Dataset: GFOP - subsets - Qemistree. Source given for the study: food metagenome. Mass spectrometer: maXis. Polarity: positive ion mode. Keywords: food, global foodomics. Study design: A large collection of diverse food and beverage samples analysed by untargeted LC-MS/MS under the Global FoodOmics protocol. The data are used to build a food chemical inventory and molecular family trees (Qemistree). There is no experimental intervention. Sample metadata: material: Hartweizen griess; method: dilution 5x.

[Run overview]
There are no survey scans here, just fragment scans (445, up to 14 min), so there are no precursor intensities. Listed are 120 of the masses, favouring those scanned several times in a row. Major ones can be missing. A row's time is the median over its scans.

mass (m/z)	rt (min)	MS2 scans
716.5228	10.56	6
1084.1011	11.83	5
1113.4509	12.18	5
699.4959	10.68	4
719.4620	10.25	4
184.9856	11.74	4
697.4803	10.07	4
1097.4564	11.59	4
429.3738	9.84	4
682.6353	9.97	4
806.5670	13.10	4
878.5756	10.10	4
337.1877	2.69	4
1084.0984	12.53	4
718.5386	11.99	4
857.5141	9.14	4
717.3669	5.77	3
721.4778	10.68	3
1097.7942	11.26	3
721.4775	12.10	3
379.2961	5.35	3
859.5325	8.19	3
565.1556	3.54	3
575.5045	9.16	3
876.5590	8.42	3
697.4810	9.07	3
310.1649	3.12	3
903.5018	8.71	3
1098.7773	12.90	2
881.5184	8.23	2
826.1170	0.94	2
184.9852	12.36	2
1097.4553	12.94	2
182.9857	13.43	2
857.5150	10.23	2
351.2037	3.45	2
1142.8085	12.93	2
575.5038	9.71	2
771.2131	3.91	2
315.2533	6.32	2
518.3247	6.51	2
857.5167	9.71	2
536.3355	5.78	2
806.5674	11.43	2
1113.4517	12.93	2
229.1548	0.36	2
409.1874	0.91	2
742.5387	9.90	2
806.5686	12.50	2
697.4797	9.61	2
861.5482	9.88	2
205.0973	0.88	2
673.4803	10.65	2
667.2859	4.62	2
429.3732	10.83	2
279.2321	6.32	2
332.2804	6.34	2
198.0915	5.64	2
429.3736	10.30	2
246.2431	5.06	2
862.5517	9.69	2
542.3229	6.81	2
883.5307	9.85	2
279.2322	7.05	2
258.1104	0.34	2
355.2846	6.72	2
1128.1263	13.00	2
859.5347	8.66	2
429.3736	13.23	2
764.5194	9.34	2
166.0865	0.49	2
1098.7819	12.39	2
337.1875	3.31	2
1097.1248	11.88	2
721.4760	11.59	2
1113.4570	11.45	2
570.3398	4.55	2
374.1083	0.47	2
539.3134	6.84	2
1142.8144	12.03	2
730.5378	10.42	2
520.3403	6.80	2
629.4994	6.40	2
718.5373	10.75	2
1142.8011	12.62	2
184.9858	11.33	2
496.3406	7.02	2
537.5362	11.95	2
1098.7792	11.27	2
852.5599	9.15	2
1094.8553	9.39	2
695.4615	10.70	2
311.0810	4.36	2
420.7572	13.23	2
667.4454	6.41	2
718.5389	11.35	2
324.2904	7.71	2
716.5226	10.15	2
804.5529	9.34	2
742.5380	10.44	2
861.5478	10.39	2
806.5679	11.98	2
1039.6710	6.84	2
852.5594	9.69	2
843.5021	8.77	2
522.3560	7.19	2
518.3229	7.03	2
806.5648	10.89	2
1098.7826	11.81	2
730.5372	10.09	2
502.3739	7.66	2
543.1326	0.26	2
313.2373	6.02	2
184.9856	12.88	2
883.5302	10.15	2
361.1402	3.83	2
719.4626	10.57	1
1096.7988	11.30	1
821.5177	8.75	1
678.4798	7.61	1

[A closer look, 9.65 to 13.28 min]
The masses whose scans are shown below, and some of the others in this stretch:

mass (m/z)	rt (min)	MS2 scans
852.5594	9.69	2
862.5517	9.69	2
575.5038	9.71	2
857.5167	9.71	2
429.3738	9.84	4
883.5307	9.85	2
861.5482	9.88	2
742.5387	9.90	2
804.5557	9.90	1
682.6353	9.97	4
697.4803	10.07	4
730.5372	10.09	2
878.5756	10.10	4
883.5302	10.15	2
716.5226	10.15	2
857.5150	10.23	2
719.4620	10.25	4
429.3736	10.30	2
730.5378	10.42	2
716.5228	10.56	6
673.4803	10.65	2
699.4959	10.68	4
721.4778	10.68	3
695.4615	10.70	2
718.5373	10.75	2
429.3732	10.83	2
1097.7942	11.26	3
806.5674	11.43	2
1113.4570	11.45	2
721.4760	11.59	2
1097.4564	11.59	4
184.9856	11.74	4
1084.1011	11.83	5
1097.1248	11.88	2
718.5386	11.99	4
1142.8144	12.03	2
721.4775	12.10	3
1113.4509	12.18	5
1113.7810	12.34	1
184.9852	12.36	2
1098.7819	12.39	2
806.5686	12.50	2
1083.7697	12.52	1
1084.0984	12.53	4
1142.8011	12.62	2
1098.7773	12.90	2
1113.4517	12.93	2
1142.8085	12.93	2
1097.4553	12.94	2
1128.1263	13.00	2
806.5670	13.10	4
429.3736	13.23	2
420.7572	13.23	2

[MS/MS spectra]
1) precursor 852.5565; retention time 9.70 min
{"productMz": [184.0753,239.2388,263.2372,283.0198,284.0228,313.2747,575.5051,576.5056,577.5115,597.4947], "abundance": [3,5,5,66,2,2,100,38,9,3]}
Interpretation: Fragments are those of a phosphatidylinositol. Mass fits PI 34:2, C43H79O13P, as [M+NH4]+. Only the total of carbons and double bonds is known.
Peak assignments:
  263.2372 C18H31O+
  575.5051 C37H67O4+

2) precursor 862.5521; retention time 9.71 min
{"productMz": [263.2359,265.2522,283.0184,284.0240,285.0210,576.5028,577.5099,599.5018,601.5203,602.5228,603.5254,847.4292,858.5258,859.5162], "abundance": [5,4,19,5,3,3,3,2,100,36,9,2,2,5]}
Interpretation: Tentatively the lipid PI 36:3 (C45H81O13P, [M+H]+). The selected precursor is its M+1 isotope peak. Estimated probability 0.59.

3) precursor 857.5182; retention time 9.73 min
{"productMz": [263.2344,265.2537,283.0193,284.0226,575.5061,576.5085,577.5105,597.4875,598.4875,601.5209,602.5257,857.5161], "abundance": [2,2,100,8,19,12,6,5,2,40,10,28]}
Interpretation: Appears at about the same time as scan 1, and the two masses fit one molecule, C43H79O13P, as [M+NH4]+ there and [M+Na]+ here. The ion is then C43H79NaO13P+.
Peak assignments:
  283.0193 C6H13NaO9P+
  575.5061 C37H67O4+
  601.5209 C39H69O4+
  857.5161 C43H79NaO13P+ (precursor)

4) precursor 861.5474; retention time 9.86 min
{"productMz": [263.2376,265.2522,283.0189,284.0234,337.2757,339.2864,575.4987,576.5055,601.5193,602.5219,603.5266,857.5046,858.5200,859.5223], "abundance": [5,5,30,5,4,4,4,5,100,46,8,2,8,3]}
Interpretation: Likely formula C45H81O13P ([M+H]+, ion C45H82O13P+). Estimated probability 0.84.
Peak assignments:
  263.2376 C18H31O+
  265.2522 C18H33O+
  601.5193 C39H69O4+

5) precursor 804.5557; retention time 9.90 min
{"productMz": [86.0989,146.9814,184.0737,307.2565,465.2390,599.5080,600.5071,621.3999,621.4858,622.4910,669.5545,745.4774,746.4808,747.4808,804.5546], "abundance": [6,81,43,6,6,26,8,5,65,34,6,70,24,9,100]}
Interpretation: Tentatively the lipid PC 36:4 (C44H80NO8P, [M+Na]+). Estimated probability 0.61.
Peak assignments:
  146.9814 C2H5NaO4P+
  599.5080 C42H65NO+•
  745.4774 C41H71NaO8P+ loss of C3H9N
  804.5546 C44H80NNaO8P+ (precursor)

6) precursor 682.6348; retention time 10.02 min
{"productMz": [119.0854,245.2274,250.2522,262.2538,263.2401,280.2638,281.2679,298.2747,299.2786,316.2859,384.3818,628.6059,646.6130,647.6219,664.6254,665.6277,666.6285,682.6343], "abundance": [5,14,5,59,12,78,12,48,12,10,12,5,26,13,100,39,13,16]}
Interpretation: Likely formula C42H83NO5 ([M+H]+, ion C42H84NO5+). Estimated probability 0.99. Likely class: Sphingolipids.
Peak assignments:
  119.0854 C9H11+
  245.2274 C18H29+
  250.2522 C17H32N+
  262.2538 C18H32N+
  280.2638 C18H34NO+
  298.2747 C18H36NO2+
  316.2859 C18H38NO3+
  628.6059 C42H78NO2+ loss of 3 H2O
  646.6130 C42H80NO3+ loss of 2 H2O
  664.6254 C42H82NO4+ loss of H2O
  682.6343 C42H84NO5+ (precursor)

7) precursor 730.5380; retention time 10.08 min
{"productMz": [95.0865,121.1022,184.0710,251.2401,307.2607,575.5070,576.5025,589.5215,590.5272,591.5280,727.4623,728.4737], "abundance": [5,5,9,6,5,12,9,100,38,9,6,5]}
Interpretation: The ion is C40H77NO8P+. Estimated probability 0.99. Likely class: Glycerophospholipids.
Peak assignments:
  95.0865 C7H11+
  121.1022 C9H13+
  589.5215 C38H69O4+ loss of C2H8NO4P

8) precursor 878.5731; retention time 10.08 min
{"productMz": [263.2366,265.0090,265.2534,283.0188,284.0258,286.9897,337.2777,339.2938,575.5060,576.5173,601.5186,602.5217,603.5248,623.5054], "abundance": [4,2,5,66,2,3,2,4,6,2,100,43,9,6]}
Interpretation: The ion is C45H85NO13P+. Estimated probability 0.92. Likely class: Glycerophospholipids.
Peak assignments:
  263.2366 C18H31O+
  265.2534 C18H33O+
  575.5060 C37H67O4+
  601.5186 C39H69O4+

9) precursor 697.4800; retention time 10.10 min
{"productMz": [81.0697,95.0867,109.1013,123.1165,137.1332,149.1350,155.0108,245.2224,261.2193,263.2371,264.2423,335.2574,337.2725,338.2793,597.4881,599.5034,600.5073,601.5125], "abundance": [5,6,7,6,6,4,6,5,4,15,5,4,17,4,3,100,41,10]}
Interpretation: Likely formula C39H69O8P ([M+H]+, ion C39H70O8P+). Estimated probability 0.97. Likely class: Glycerophospholipids.
Peak assignments:
  81.0697 C6H9+
  109.1013 C8H13+
  123.1165 C9H15+
  137.1332 C10H17+
  155.0108 C3H8O5P+
  263.2371 C18H31O+
  599.5034 C39H67O4+ loss of H3PO4

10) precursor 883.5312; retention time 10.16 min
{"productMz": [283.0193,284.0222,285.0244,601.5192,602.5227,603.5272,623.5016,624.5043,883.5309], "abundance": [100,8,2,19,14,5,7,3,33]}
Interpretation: Likely formula C45H81O13P ([M+Na]+, ion C45H81NaO13P+). Estimated probability 0.93. Likely class: Glycerophospholipids.
Peak assignments:
  283.0193 C6H13NaO9P+
  883.5309 C45H81NaO13P+ (precursor)

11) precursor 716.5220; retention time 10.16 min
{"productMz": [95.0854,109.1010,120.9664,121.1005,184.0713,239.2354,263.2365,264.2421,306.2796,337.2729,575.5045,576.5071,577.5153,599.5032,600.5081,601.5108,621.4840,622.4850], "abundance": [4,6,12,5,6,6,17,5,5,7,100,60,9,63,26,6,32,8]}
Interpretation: The ion is C39H75NO8P+. Estimated probability 0.99. Likely class: Glycerophospholipids.
Peak assignments:
  95.0854 C7H11+
  109.1010 C8H13+
  121.1005 C9H13+
  263.2365 C18H31O+
  306.2796 C20H36NO+
  337.2729 C21H37O3+
  575.5045 C37H67O4+ loss of C2H8NO4P
  621.4840 C34H70O7P+ loss of C5H5NO

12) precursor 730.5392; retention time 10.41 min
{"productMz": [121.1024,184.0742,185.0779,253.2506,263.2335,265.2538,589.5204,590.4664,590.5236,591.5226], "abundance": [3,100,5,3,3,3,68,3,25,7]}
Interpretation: The ion is C40H77NO8P+. Estimated probability 0.99. Likely class: Glycerophospholipids.
Peak assignments:
  184.0742 C5H15NO4P+
  589.5204 C38H69O4+ loss of C2H8NO4P

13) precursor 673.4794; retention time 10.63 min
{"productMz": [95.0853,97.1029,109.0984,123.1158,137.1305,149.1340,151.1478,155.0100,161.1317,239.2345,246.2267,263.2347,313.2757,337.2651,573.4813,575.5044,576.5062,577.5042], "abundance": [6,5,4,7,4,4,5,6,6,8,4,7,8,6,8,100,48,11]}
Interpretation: Precursor loses H3PO4 to 575.5044. Low-mass fragments fit 151.1478 C11H19+, 95.0853 C7H11+.

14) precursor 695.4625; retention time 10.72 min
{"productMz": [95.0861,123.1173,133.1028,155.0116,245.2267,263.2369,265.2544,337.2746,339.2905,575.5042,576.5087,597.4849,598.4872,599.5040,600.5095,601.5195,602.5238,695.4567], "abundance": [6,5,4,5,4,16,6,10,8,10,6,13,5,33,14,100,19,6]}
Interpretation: Precursor loses H3PO4 to 597.4849. Low-mass fragments fit 123.1173 C9H15+, 95.0861 C7H11+.

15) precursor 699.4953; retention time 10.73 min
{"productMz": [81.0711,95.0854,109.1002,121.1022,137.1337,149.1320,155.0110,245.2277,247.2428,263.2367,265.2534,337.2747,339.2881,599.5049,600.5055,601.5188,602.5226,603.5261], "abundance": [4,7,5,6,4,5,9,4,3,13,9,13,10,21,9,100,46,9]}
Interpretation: [M+H]+ of PA 36:3, C39H71O8P. Estimated probability 0.96.
Peak assignments:
  95.0854 C7H11+
  121.1022 C9H13+
  149.1320 C11H17+
  155.0110 C3H8O5P+
  263.2367 C18H31O+
  265.2534 C18H33O+
  337.2747 C21H37O3+
  599.5049 C39H67O4+
  601.5188 C39H69O4+ loss of H3PO4

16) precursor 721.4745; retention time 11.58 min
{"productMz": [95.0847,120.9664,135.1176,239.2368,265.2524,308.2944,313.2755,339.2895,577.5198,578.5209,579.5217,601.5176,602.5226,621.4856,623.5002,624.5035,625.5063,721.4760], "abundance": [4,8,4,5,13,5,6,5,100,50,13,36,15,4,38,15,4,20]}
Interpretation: Likely formula C39H71O8P ([M+Na]+, ion C39H71NaO8P+). Estimated probability 0.93. Likely class: Glycerophospholipids.
Peak assignments:
  135.1176 C10H15+
  239.2368 C16H31O+
  265.2524 C18H33O+
  339.2895 C21H39O3+
  577.5198 C37H69O4+ loss of C2H2NaO4P
  601.5176 C37H70NaO4+ loss of C2HO4P
  623.5002 C39H68NaO4+ loss of H3PO4

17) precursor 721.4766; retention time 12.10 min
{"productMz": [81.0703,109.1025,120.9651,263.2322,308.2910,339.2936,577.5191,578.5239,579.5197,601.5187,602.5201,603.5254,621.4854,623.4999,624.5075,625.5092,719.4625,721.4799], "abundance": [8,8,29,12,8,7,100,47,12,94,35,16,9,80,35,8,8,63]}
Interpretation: Likely formula C39H71O8P ([M+Na]+, ion C39H71NaO8P+). Estimated probability 0.94. Likely class: Glycerophospholipids.
Peak assignments:
  81.0703 C6H9+
  601.5187 C37H70NaO4+ loss of C2HO4P
  623.4999 C39H68NaO4+ loss of H3PO4
  624.5075 C39H69NaO4+•
  721.4799 C39H71NaO8P+ (precursor)

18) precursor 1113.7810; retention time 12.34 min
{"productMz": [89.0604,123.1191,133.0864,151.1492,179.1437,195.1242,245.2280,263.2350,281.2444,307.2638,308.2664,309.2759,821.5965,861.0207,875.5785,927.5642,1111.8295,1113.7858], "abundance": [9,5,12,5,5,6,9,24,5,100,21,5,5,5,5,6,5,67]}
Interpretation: Low-mass fragments fit 133.0864 C6H13O3+, 89.0604 C4H9O2+.

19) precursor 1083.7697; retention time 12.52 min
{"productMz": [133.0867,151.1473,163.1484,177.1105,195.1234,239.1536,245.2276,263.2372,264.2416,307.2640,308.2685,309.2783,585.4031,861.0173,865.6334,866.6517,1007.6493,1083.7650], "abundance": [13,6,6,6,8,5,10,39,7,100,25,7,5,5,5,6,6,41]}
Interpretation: Low-mass fragments fit 163.1484 C12H19+, 133.0867 C6H13O3+.

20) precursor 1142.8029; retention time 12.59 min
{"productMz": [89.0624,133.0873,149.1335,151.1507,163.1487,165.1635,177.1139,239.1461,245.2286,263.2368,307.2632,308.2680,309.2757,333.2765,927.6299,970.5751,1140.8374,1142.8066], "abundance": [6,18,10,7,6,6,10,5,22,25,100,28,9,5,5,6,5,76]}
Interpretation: Low-mass fragments fit 165.1635 C12H21+, 163.1487 C12H19+.

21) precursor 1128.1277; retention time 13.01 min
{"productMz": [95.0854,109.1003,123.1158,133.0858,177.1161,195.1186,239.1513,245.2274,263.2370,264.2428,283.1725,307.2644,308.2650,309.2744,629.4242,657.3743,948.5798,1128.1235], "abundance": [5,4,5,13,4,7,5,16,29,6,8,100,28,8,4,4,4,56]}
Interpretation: Low-mass fragments fit 133.0858 C6H13O3+, 95.0854 C7H11+.

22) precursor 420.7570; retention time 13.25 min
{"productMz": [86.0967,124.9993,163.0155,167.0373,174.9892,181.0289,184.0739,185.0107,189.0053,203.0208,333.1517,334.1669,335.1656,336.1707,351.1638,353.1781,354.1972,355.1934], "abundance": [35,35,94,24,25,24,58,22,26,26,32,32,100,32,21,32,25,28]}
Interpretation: Low-mass fragments fit 86.0967 C5H12N+.

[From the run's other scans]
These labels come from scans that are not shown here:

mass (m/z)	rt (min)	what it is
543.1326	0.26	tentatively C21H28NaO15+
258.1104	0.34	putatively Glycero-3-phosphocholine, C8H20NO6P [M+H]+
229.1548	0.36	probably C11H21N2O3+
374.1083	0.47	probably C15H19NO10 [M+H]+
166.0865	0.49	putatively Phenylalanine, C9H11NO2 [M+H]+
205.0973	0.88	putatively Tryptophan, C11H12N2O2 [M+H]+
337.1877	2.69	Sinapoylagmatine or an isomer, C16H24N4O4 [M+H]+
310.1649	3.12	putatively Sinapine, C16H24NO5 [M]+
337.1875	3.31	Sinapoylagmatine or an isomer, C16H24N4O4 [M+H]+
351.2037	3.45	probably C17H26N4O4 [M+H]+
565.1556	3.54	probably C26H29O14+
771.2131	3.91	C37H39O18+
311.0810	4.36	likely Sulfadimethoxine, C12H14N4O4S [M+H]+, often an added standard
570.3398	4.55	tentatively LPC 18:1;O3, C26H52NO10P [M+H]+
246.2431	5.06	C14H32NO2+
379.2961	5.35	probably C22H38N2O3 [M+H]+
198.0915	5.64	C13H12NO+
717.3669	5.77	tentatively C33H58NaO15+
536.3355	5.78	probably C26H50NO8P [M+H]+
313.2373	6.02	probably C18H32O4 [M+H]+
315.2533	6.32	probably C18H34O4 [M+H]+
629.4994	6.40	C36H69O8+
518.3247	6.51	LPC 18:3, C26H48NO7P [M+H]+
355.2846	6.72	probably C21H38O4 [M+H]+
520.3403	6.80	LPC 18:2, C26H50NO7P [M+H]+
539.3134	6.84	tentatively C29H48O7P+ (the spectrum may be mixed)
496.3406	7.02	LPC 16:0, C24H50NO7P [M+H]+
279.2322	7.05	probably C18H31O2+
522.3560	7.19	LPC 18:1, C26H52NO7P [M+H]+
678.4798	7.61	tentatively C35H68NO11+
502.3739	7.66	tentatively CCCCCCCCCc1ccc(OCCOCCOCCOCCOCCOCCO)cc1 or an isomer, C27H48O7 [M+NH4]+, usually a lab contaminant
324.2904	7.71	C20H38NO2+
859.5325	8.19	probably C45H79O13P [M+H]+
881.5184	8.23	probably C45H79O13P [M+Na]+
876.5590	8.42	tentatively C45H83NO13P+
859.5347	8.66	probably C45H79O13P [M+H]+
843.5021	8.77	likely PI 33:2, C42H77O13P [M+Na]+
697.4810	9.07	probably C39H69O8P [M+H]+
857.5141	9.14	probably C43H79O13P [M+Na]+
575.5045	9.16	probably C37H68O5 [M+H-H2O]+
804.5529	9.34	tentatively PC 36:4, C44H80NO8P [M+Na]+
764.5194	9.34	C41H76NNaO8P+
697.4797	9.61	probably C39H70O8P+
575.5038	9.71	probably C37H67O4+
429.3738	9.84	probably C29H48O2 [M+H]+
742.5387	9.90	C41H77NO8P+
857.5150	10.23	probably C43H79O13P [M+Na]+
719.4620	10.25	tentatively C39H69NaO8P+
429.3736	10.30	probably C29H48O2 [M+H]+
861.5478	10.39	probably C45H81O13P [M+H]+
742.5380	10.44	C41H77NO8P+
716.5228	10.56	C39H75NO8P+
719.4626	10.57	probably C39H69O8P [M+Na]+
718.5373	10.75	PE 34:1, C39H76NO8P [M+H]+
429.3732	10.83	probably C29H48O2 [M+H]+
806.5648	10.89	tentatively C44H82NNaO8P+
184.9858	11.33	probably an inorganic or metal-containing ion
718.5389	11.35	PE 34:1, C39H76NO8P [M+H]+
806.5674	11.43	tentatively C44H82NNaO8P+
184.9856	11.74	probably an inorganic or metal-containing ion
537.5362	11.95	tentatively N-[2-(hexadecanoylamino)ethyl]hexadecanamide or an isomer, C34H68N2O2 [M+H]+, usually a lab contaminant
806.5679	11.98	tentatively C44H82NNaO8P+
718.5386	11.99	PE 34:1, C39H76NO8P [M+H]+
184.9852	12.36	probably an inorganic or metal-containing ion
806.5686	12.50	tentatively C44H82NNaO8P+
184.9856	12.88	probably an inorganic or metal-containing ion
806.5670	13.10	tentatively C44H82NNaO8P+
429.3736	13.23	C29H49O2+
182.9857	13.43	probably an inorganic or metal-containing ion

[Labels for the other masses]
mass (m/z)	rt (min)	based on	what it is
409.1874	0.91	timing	probably [2M+H]+ of the molecule that gives 205.0973 (putatively Tryptophan)
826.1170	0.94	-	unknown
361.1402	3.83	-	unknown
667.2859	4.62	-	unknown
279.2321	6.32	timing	probably [M+H-2H2O]+ of the molecule that gives 315.2533 (C18H34O4)
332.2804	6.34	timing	probably [M+NH4]+ of the molecule that gives 315.2533 (C18H34O4)
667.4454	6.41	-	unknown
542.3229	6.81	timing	probably [M+Na]+ of the molecule that gives 520.3403 (LPC 18:2)
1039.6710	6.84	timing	probably [2M+H]+ of the molecule that gives 520.3403 (LPC 18:2)
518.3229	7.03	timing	probably [M+Na]+ of the molecule that gives 496.3406 (LPC 16:0)
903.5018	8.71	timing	probably [M+2Na-H]+ of the molecule that gives 859.5347 (C45H79O13P)
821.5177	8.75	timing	probably [M+H]+ of the molecule that gives 843.5021 (likely PI 33:2)
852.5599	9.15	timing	probably [M+NH4]+ of the molecule that gives 857.5141 (C43H79O13P)
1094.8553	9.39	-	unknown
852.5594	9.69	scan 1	PI 34:2, C43H79O13P [M+NH4]+
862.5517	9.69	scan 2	perhaps an isotope peak of C45H82O13P+
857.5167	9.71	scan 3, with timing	probably [M+Na]+ of the molecule that gives 852.5594 (PI 34:2)
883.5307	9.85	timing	probably [M+Na]+ of the molecule that gives 861.5482 (C45H81O13P)
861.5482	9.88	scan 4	probably C45H81O13P [M+H]+
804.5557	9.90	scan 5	tentatively PC 36:4, C44H80NO8P [M+Na]+
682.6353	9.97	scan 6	probably C42H83NO5 [M+H]+
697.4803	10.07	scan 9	probably C39H69O8P [M+H]+
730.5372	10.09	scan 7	C40H77NO8P+
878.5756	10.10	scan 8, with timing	probably [M+NH4]+ of the molecule that gives 883.5302 (C45H81O13P)
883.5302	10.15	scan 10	probably C45H81O13P [M+Na]+
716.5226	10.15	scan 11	C39H75NO8P+
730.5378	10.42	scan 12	C40H77NO8P+
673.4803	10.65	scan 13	unknown
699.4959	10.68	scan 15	PA 36:3, C39H71O8P [M+H]+
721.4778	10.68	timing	probably [M+Na]+ of the molecule that gives 699.4959 (PA 36:3)
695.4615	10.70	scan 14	unknown
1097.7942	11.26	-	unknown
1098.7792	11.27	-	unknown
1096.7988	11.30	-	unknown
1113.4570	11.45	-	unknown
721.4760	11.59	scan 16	probably C39H71O8P [M+Na]+
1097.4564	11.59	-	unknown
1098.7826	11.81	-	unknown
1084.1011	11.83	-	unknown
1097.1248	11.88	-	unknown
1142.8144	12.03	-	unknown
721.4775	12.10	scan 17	probably C39H71O8P [M+Na]+
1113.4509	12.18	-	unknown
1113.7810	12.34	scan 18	unknown
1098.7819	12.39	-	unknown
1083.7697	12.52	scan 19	unknown
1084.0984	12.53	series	likely a PEG-type polymer or detergent, one of a series with steps of C2H4O
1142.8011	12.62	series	likely a PEG-type polymer or detergent, one of a series with steps of C2H4O
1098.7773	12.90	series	likely a PEG-type polymer or detergent, one of a series with steps of C2H4O
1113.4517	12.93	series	likely a PEG-type polymer or detergent, one of a series with steps of C2H4O
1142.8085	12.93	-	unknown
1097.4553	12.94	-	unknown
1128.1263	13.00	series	likely a PEG-type polymer or detergent, one of a series with steps of C2H4O
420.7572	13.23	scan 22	unknown

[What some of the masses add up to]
- At 0.88 min, 2 masses probably come from one molecule, putatively Tryptophan (C11H12N2O2): 205.0973 [M+H]+ and 409.1874 [2M+H]+.
- At 6.32 min, 3 masses probably come from one molecule, C18H34O4: 315.2533 [M+H]+, 332.2804 [M+NH4]+ and 279.2321 [M+H-2H2O]+.
- At 6.80 min, 3 masses probably come from one molecule, LPC 18:2 (C26H50NO7P): 520.3403 [M+H]+, 542.3229 [M+Na]+ and 1039.6710 [2M+H]+.
- At 7.02 min, 2 masses probably come from one molecule, LPC 16:0 (C24H50NO7P): 496.3406 [M+H]+ and 518.3229 [M+Na]+.
- At 8.66 min, 2 masses probably come from one molecule, C45H79O13P: 859.5347 [M+H]+ and 903.5018 [M+2Na-H]+.
- At 8.77 min, 2 masses probably come from one molecule, likely PI 33:2 (C42H77O13P): 843.5021 [M+Na]+ and 821.5177 [M+H]+.
- At 9.14 min, 2 masses probably come from one molecule, C43H79O13P: 857.5141 [M+Na]+ and 852.5599 [M+NH4]+.
- At 9.69 min, 2 masses probably come from one molecule, PI 34:2 (C43H79O13P): 852.5594 [M+NH4]+ and 857.5167 [M+Na]+.
- At 9.88 min, 2 masses probably come from one molecule, C45H81O13P: 861.5482 [M+H]+ and 883.5307 [M+Na]+.
- At 10.15 min, 2 masses probably come from one molecule, C45H81O13P: 883.5302 [M+Na]+ and 878.5756 [M+NH4]+.
- At 10.68 min, 2 masses probably come from one molecule, PA 36:3 (C39H71O8P): 699.4959 [M+H]+ and 721.4778 [M+Na]+.